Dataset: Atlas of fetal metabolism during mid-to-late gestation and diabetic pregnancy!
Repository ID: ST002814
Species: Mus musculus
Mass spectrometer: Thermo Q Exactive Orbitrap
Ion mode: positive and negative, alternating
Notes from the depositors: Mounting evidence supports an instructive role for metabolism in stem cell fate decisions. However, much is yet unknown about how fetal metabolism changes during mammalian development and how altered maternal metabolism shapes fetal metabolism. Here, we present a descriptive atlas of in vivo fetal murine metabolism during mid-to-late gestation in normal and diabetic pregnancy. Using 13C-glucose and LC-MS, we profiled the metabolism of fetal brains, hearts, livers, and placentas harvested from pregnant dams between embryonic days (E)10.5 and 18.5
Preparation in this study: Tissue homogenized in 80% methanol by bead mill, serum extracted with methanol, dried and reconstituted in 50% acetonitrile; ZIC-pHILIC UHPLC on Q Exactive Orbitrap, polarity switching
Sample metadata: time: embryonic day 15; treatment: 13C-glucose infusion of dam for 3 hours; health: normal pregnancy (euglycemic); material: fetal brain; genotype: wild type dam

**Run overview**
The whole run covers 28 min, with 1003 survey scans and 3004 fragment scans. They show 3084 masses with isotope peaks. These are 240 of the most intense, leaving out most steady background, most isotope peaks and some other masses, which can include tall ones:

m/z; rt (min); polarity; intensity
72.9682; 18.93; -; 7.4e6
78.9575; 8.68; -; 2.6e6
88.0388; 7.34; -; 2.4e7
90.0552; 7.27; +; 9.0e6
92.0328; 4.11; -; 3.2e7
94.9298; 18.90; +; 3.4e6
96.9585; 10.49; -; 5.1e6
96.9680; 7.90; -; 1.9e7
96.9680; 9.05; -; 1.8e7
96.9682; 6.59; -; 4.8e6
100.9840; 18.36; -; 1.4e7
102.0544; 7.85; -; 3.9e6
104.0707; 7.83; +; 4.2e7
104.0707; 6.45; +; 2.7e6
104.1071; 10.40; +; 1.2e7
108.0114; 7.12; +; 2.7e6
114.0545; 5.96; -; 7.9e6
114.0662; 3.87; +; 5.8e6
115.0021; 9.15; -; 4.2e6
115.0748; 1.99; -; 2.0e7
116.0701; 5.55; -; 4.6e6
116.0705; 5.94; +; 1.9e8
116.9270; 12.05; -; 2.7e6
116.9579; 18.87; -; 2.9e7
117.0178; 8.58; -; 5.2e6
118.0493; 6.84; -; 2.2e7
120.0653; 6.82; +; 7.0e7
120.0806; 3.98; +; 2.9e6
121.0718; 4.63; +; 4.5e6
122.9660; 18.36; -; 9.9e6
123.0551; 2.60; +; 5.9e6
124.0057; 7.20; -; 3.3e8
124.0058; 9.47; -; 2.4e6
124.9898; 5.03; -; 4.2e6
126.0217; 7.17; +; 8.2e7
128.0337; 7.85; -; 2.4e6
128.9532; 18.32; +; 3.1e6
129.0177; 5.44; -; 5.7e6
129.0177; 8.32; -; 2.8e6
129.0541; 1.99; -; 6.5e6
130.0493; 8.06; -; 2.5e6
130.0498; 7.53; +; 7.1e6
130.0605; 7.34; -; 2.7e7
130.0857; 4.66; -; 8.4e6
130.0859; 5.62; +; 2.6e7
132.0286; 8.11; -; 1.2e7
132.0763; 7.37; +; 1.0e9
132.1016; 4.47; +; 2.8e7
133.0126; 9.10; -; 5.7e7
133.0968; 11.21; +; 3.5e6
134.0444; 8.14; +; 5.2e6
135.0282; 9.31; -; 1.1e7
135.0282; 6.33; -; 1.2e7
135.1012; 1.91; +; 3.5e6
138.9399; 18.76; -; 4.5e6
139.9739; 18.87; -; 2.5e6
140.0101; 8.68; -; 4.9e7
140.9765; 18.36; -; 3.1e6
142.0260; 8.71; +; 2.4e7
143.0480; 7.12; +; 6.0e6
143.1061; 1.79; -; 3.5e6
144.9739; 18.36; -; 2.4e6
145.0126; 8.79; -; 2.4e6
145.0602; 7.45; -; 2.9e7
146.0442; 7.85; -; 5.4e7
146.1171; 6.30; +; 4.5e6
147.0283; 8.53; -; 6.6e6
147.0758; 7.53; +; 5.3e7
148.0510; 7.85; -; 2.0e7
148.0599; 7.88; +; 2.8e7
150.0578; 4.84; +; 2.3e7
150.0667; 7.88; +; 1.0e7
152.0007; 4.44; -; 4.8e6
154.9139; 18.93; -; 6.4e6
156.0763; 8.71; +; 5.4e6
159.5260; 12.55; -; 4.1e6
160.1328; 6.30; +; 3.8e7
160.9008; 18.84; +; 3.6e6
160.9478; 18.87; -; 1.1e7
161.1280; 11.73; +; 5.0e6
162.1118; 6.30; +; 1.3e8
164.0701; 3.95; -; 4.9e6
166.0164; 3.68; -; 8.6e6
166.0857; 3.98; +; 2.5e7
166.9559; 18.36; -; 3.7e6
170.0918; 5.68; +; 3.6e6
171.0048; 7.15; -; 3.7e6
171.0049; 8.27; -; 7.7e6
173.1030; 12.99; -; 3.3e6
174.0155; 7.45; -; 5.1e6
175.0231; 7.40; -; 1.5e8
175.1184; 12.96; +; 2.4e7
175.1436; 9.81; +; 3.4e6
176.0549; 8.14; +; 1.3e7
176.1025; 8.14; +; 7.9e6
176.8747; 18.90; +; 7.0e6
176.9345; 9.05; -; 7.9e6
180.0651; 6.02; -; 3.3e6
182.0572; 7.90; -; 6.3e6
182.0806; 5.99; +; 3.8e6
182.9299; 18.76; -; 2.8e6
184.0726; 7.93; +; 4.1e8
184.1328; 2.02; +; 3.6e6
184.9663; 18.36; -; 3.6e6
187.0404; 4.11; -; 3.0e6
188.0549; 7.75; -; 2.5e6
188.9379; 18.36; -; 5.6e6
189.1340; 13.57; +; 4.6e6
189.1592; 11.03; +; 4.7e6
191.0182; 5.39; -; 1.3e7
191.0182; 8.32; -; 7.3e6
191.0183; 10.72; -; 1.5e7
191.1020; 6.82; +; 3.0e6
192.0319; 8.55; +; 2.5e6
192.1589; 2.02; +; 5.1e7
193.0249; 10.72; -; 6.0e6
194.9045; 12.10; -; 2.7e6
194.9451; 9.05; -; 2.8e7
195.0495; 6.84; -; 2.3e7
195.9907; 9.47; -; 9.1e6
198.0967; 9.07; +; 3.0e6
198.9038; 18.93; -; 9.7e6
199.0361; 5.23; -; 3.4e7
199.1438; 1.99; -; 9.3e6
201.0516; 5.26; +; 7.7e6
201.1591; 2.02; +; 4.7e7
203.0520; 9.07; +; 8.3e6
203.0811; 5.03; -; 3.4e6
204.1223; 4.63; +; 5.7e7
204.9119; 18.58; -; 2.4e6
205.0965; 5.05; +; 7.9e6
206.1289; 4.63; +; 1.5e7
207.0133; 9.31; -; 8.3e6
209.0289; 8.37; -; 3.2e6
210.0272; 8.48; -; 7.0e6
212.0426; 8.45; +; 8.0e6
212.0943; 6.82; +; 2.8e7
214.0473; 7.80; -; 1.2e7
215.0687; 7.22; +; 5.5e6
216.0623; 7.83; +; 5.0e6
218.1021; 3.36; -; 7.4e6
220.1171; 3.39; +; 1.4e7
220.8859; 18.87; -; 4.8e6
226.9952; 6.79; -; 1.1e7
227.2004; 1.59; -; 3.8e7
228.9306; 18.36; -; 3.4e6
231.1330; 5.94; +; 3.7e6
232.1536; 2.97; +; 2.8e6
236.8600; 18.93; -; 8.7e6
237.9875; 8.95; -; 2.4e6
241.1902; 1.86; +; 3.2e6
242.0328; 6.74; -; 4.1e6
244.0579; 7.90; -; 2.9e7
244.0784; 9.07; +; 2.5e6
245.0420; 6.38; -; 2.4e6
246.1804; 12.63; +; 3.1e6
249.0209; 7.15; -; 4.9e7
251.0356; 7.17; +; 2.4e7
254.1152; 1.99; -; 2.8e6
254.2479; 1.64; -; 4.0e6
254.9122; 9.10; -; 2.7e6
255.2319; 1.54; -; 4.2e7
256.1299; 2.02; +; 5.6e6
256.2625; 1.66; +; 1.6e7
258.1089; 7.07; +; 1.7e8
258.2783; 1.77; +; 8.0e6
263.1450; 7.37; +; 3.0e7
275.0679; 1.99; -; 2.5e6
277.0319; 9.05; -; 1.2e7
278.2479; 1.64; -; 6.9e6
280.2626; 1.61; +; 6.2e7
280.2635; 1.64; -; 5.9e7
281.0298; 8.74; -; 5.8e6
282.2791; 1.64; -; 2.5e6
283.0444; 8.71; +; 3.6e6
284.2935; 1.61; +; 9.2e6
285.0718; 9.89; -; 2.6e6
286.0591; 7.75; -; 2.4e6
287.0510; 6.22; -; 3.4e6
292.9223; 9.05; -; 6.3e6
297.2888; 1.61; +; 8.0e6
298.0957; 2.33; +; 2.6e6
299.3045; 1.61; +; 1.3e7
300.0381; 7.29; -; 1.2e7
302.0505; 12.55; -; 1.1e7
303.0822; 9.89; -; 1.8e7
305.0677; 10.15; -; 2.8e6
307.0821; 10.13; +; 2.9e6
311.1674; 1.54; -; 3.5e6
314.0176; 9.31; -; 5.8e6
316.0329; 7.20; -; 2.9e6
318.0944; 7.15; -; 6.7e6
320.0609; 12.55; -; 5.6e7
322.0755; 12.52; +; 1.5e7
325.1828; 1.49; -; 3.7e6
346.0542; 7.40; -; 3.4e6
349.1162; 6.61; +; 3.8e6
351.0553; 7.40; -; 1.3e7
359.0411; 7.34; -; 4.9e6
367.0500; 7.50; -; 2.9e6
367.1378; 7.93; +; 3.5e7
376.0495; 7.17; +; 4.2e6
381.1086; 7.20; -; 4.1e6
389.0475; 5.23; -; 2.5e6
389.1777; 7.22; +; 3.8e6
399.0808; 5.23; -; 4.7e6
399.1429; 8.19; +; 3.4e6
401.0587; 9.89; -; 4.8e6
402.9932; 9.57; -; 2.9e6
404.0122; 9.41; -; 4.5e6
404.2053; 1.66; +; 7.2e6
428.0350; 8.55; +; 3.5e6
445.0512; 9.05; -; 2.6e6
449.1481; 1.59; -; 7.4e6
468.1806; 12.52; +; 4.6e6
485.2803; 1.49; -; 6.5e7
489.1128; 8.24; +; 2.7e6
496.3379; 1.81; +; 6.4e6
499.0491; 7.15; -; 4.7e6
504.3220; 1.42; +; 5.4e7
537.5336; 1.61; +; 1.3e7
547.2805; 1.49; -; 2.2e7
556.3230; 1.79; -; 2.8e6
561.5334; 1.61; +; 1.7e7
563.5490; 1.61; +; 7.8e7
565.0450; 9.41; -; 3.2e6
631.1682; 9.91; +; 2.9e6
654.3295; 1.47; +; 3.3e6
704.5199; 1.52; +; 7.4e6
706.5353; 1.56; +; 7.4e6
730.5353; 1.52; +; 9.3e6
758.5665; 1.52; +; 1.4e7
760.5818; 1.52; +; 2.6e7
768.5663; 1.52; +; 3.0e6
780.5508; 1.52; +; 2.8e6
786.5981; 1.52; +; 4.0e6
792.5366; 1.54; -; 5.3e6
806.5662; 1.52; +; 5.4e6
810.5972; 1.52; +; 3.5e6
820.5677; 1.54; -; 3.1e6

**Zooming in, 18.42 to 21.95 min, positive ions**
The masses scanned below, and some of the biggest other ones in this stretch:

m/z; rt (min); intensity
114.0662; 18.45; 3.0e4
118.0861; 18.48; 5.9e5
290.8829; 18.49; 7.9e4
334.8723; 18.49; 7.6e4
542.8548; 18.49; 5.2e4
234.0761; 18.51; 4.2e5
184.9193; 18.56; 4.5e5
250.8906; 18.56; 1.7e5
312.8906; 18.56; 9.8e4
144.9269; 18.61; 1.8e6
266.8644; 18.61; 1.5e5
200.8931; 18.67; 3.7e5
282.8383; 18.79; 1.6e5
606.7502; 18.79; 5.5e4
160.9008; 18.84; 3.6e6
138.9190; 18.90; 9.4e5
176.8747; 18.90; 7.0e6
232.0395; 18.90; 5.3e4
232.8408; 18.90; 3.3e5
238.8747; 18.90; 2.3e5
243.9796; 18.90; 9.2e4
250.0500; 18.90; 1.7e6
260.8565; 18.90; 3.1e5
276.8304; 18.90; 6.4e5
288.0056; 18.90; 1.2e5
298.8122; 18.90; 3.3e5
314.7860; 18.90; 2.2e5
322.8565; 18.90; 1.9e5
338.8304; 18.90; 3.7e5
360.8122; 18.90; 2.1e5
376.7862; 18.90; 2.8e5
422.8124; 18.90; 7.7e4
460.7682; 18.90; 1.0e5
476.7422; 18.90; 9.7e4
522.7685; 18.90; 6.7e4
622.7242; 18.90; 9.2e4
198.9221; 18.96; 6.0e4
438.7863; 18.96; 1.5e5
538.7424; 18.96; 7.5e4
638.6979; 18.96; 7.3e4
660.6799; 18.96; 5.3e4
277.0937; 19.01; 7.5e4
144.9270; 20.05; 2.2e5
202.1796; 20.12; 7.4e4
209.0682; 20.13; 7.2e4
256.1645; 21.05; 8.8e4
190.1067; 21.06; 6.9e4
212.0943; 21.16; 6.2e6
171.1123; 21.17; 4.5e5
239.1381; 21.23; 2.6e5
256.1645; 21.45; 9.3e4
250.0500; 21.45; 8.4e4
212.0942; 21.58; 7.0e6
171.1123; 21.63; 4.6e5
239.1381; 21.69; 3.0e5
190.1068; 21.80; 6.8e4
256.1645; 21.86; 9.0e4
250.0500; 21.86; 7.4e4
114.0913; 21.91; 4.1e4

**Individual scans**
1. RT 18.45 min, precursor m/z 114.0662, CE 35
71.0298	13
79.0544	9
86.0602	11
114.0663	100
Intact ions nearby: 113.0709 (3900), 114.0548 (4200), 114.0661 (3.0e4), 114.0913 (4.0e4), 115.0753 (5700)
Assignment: Ion formula C4H8N3O+; adduct and structure open. A better scan would help confirm this. The spectrum may be mixed.

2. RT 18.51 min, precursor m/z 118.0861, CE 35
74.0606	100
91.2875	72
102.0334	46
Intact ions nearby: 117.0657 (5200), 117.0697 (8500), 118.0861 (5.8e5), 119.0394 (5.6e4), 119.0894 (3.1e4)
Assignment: Ion formula C5H12NO2+; adduct and structure open. A better scan would help confirm this. Much of the strong signal is not assigned to this ion.

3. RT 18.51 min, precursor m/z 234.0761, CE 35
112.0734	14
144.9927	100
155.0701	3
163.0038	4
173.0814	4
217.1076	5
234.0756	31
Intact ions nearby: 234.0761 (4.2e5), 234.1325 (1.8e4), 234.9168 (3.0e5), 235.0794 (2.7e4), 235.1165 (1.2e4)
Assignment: Tentatively C[N+](C)(CCO)CCCS(=O)(=O)[O-] (C7H17NO4S, [M+Na]+). Confidence 0.59. Class: Organic sulfonic acids and derivatives.
Chance of each structure for C7H17NO4S [M+Na]+: C[N+](C)(CCO)CCCS(=O)(=O)[O-], p=59%; something else, p=41%

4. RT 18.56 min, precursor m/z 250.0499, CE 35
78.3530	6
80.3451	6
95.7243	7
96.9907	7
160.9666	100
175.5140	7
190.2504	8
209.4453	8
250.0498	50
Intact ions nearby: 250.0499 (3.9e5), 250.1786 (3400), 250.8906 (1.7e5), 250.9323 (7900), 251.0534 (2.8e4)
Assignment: Ion formula C7H17KNO4S+; adduct and structure open. Another ion of the same compound would help confirm this. Confidence 0.98.

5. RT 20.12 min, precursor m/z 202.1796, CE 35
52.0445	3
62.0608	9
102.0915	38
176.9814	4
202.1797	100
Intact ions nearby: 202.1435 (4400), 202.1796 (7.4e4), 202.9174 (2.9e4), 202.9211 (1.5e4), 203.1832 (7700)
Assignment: Likely 4-Hydroxy-1-(2-hydroxyethyl)-2,2,6,6-tetramethylpiperidine, CC1(C)CC(O)CC(C)(C)N1CCO (C11H23NO2, [M+H]+). Confidence 0.77.
Chance of each structure for C11H23NO2 [M+H]+: 4-Hydroxy-1-(2-hydroxyethyl)-2,2,6,6-tetramethylpiperidine, CC1(C)CC(O)CC(C)(C)N1CCO, p=77%; 1-(methoxymethyl)-2,2,6,6-tetramethylpiperidin-4-ol, COCN1C(C)(C)CC(O)CC1(C)C, p=3%; something else, p=20%

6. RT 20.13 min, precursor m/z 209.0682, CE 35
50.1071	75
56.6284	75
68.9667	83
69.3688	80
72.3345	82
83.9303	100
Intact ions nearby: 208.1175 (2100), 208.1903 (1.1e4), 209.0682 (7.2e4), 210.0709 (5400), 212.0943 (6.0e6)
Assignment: Best ion formula, uncertain: C8H14KN2O2+. Another ion of the same compound would help confirm this. Much of the strong signal is not assigned to this ion.

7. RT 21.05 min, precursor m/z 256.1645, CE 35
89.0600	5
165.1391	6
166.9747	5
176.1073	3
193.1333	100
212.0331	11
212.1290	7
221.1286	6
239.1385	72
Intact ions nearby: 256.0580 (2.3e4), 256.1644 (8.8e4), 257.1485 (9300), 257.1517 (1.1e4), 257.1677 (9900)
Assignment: Ion C12H22N3O3+, likely [M+NH4]+ of C12H18N2O3; structure open. Confidence 0.94.

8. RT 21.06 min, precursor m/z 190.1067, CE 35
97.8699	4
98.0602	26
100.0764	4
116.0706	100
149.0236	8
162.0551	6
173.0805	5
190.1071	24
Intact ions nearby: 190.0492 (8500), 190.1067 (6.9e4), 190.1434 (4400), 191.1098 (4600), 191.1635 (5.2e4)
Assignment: Ion formula C8H16NO4+; adduct and structure open. Confidence 1.00. Class: Carboxylic acids and derivatives.

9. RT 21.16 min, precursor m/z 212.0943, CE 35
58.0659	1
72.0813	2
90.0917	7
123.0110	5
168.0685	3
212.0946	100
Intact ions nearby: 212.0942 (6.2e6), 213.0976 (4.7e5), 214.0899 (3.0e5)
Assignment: Ion formula C7H18NO4S+; adduct and structure open. Confidence 1.00. Class: Organic sulfonic acids and derivatives.

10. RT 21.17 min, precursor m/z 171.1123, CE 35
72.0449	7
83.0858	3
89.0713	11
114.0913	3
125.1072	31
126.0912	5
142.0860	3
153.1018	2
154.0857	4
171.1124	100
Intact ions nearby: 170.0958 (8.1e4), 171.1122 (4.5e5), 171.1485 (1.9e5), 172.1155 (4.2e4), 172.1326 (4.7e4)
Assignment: Ion formula C8H15N2O2+; adduct and structure open. Confidence 0.99.
Chance of each structure for C8H14N2O2 [M+H]+: 1,5-diazecane-2,6-dione, O=C1CCCCNC(=O)CCN1, p=10%; something else, p=90%

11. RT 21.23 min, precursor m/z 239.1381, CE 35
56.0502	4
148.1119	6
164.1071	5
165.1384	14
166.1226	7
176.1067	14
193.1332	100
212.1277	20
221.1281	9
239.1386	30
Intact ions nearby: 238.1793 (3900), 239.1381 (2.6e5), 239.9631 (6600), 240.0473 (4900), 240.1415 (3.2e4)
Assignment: Ion formula C12H19N2O3+; adduct and structure open. Confidence 0.98. Class: Carboxylic acids and derivatives.
Chance of each structure for C12H18N2O3 [M+H]+: O=C(O)C1C2CNCC(C2)C2CCCC(=O)N21, p=4%; 2-amino-6-(2-formyl-5-methylpyrrol-1-yl)hexanoic acid, Cc1ccc(C=O)n1CCCCC(N)C(=O)O (in silico), p=4%; O=C(O)C1CC2(CN1)CC1(CCCC1)NC2=O, p=3%; something else, p=89%

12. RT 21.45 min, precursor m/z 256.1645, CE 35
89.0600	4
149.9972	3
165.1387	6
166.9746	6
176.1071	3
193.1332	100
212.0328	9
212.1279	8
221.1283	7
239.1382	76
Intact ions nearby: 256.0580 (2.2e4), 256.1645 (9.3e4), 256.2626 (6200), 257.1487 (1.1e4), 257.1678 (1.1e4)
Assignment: Ion C12H22N3O3+, likely [M+NH4]+ of C12H18N2O3; structure open. Confidence 0.94.

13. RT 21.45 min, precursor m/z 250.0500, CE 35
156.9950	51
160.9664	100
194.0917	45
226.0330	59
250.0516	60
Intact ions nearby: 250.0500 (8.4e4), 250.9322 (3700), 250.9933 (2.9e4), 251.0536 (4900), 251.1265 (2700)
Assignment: Ion formula C7H17KNO4S+; adduct and structure open. Another ion of the same compound would help confirm this. Confidence 0.94.

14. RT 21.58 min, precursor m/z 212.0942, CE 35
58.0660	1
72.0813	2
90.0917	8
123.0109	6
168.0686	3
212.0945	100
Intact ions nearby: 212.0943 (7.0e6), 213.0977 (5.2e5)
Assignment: Ion formula C7H18NO4S+; adduct and structure open. Confidence 1.00. Class: Organic sulfonic acids and derivatives.

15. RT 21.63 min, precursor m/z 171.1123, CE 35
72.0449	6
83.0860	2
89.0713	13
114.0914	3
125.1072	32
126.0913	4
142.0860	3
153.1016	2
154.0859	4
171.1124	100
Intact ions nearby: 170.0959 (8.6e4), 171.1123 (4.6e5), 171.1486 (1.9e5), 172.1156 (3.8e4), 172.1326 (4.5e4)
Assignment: Ion formula C8H15N2O2+; adduct and structure open. Confidence 0.99.
Chance of each structure for C8H14N2O2 [M+H]+: 1,5-diazecane-2,6-dione, O=C1CCCCNC(=O)CCN1, p=10%; something else, p=90%

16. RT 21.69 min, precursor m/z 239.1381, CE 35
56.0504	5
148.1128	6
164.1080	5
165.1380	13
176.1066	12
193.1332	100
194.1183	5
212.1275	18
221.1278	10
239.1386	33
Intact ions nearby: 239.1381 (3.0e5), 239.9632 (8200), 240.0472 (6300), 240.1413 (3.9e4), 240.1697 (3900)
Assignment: Ion formula C12H19N2O3+; adduct and structure open. Confidence 0.98. Class: Carboxylic acids and derivatives.
Chance of each structure for C12H18N2O3 [M+H]+: O=C(O)C1C2CNCC(C2)C2CCCC(=O)N21, p=4%; 2-amino-6-(2-formyl-5-methylpyrrol-1-yl)hexanoic acid, Cc1ccc(C=O)n1CCCCC(N)C(=O)O (in silico), p=4%; O=C(O)C1CC2(CN1)CC1(CCCC1)NC2=O, p=3%; something else, p=89%

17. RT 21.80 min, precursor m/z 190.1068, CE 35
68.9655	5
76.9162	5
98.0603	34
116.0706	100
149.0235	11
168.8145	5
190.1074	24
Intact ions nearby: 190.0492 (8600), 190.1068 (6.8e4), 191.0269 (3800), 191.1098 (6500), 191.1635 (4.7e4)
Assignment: Ion formula C8H16NO4+; adduct and structure open. Confidence 1.00. Class: Carboxylic acids and derivatives.

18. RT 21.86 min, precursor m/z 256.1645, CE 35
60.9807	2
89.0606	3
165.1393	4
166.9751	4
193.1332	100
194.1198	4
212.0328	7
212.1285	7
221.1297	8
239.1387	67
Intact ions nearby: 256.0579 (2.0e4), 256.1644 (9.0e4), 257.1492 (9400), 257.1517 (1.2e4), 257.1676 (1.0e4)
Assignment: Ion C12H22N3O3+, likely [M+NH4]+ of C12H18N2O3; structure open. Confidence 0.94.

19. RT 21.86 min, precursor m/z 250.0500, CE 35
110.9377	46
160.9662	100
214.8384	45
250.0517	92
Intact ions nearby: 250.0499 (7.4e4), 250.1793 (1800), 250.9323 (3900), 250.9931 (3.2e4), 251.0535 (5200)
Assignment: Ion formula C7H17KNO4S+; adduct and structure open. Another ion of the same compound would help confirm this. Confidence 0.96.

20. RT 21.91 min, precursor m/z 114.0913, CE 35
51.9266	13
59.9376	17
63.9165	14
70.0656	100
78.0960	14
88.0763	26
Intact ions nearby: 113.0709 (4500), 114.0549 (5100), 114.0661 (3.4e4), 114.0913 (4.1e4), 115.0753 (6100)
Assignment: Ion formula C6H12NO+; adduct and structure open. Confidence 0.93.
Chance of each structure for C6H11NO [M+H]+: 2,4,5-trimethyl-2,5-dihydro-1,3-oxazole, CC1=NC(C)OC1C, p=28%; something else, p=72%

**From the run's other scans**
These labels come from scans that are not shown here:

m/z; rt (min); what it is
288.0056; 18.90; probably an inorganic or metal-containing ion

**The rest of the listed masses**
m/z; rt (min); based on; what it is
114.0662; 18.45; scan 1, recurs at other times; probably C4H8N3O+ (the spectrum may be mixed) (perhaps background, or a peak's tail)
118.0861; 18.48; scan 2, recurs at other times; probably C5H12NO2+ (the spectrum may be mixed) (perhaps background, or a peak's tail)
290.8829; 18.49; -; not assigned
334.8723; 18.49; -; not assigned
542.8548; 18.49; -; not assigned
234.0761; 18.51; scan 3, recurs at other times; tentatively C[N+](C)(CCO)CCCS(=O)(=O)[O-], C7H17NO4S [M+Na]+, usually a lab contaminant (perhaps background, or a peak's tail)
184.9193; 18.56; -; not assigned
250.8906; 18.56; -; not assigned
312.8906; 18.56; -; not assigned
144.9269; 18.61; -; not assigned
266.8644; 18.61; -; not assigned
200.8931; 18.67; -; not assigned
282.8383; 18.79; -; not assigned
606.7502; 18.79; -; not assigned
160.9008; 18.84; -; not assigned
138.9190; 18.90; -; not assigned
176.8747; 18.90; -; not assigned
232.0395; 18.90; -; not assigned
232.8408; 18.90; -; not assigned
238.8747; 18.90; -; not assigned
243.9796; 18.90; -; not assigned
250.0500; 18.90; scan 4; probably C7H17KNO4S+
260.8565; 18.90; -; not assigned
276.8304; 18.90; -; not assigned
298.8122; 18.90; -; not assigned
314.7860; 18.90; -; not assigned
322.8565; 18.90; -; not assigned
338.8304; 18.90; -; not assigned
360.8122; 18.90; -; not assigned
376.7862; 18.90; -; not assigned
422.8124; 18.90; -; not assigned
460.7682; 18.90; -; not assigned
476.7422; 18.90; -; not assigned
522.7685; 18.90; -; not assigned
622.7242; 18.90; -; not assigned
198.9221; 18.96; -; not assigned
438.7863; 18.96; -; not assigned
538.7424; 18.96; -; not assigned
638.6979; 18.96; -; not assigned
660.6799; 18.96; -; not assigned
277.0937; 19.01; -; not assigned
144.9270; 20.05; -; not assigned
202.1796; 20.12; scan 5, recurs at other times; likely 4-Hydroxy-1-(2-hydroxyethyl)-2,2,6,6-tetramethylpiperidine, C11H23NO2 [M+H]+, usually a lab contaminant (perhaps background, or a peak's tail)
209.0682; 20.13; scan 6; tentatively C8H14KN2O2+ (the spectrum may be mixed)
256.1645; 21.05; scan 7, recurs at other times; probably C12H18N2O3 [M+NH4]+ (perhaps background, or a peak's tail)
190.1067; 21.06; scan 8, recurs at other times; C8H16NO4+ (perhaps background, or a peak's tail)
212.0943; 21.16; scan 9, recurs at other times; C7H18NO4S+ (perhaps background, or a peak's tail)
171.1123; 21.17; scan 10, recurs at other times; C8H15N2O2+ (perhaps background, or a peak's tail)
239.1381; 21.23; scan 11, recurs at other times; C12H19N2O3+ (perhaps background, or a peak's tail)
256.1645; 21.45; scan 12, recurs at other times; probably C12H18N2O3 [M+NH4]+ (perhaps background, or a peak's tail)
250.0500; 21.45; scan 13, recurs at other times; probably C7H17KNO4S+ (perhaps background, or a peak's tail)
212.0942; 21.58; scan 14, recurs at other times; C7H18NO4S+ (perhaps background, or a peak's tail)
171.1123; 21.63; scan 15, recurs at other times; C8H15N2O2+ (perhaps background, or a peak's tail)
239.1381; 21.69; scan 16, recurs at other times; C12H19N2O3+ (perhaps background, or a peak's tail)
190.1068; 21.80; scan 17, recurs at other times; C8H16NO4+ (perhaps background, or a peak's tail)
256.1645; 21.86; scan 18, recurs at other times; probably C12H18N2O3 [M+NH4]+ (perhaps background, or a peak's tail)
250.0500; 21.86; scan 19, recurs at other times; probably C7H17KNO4S+ (perhaps background, or a peak's tail)
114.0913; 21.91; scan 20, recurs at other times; C6H12NO+ (perhaps background, or a peak's tail)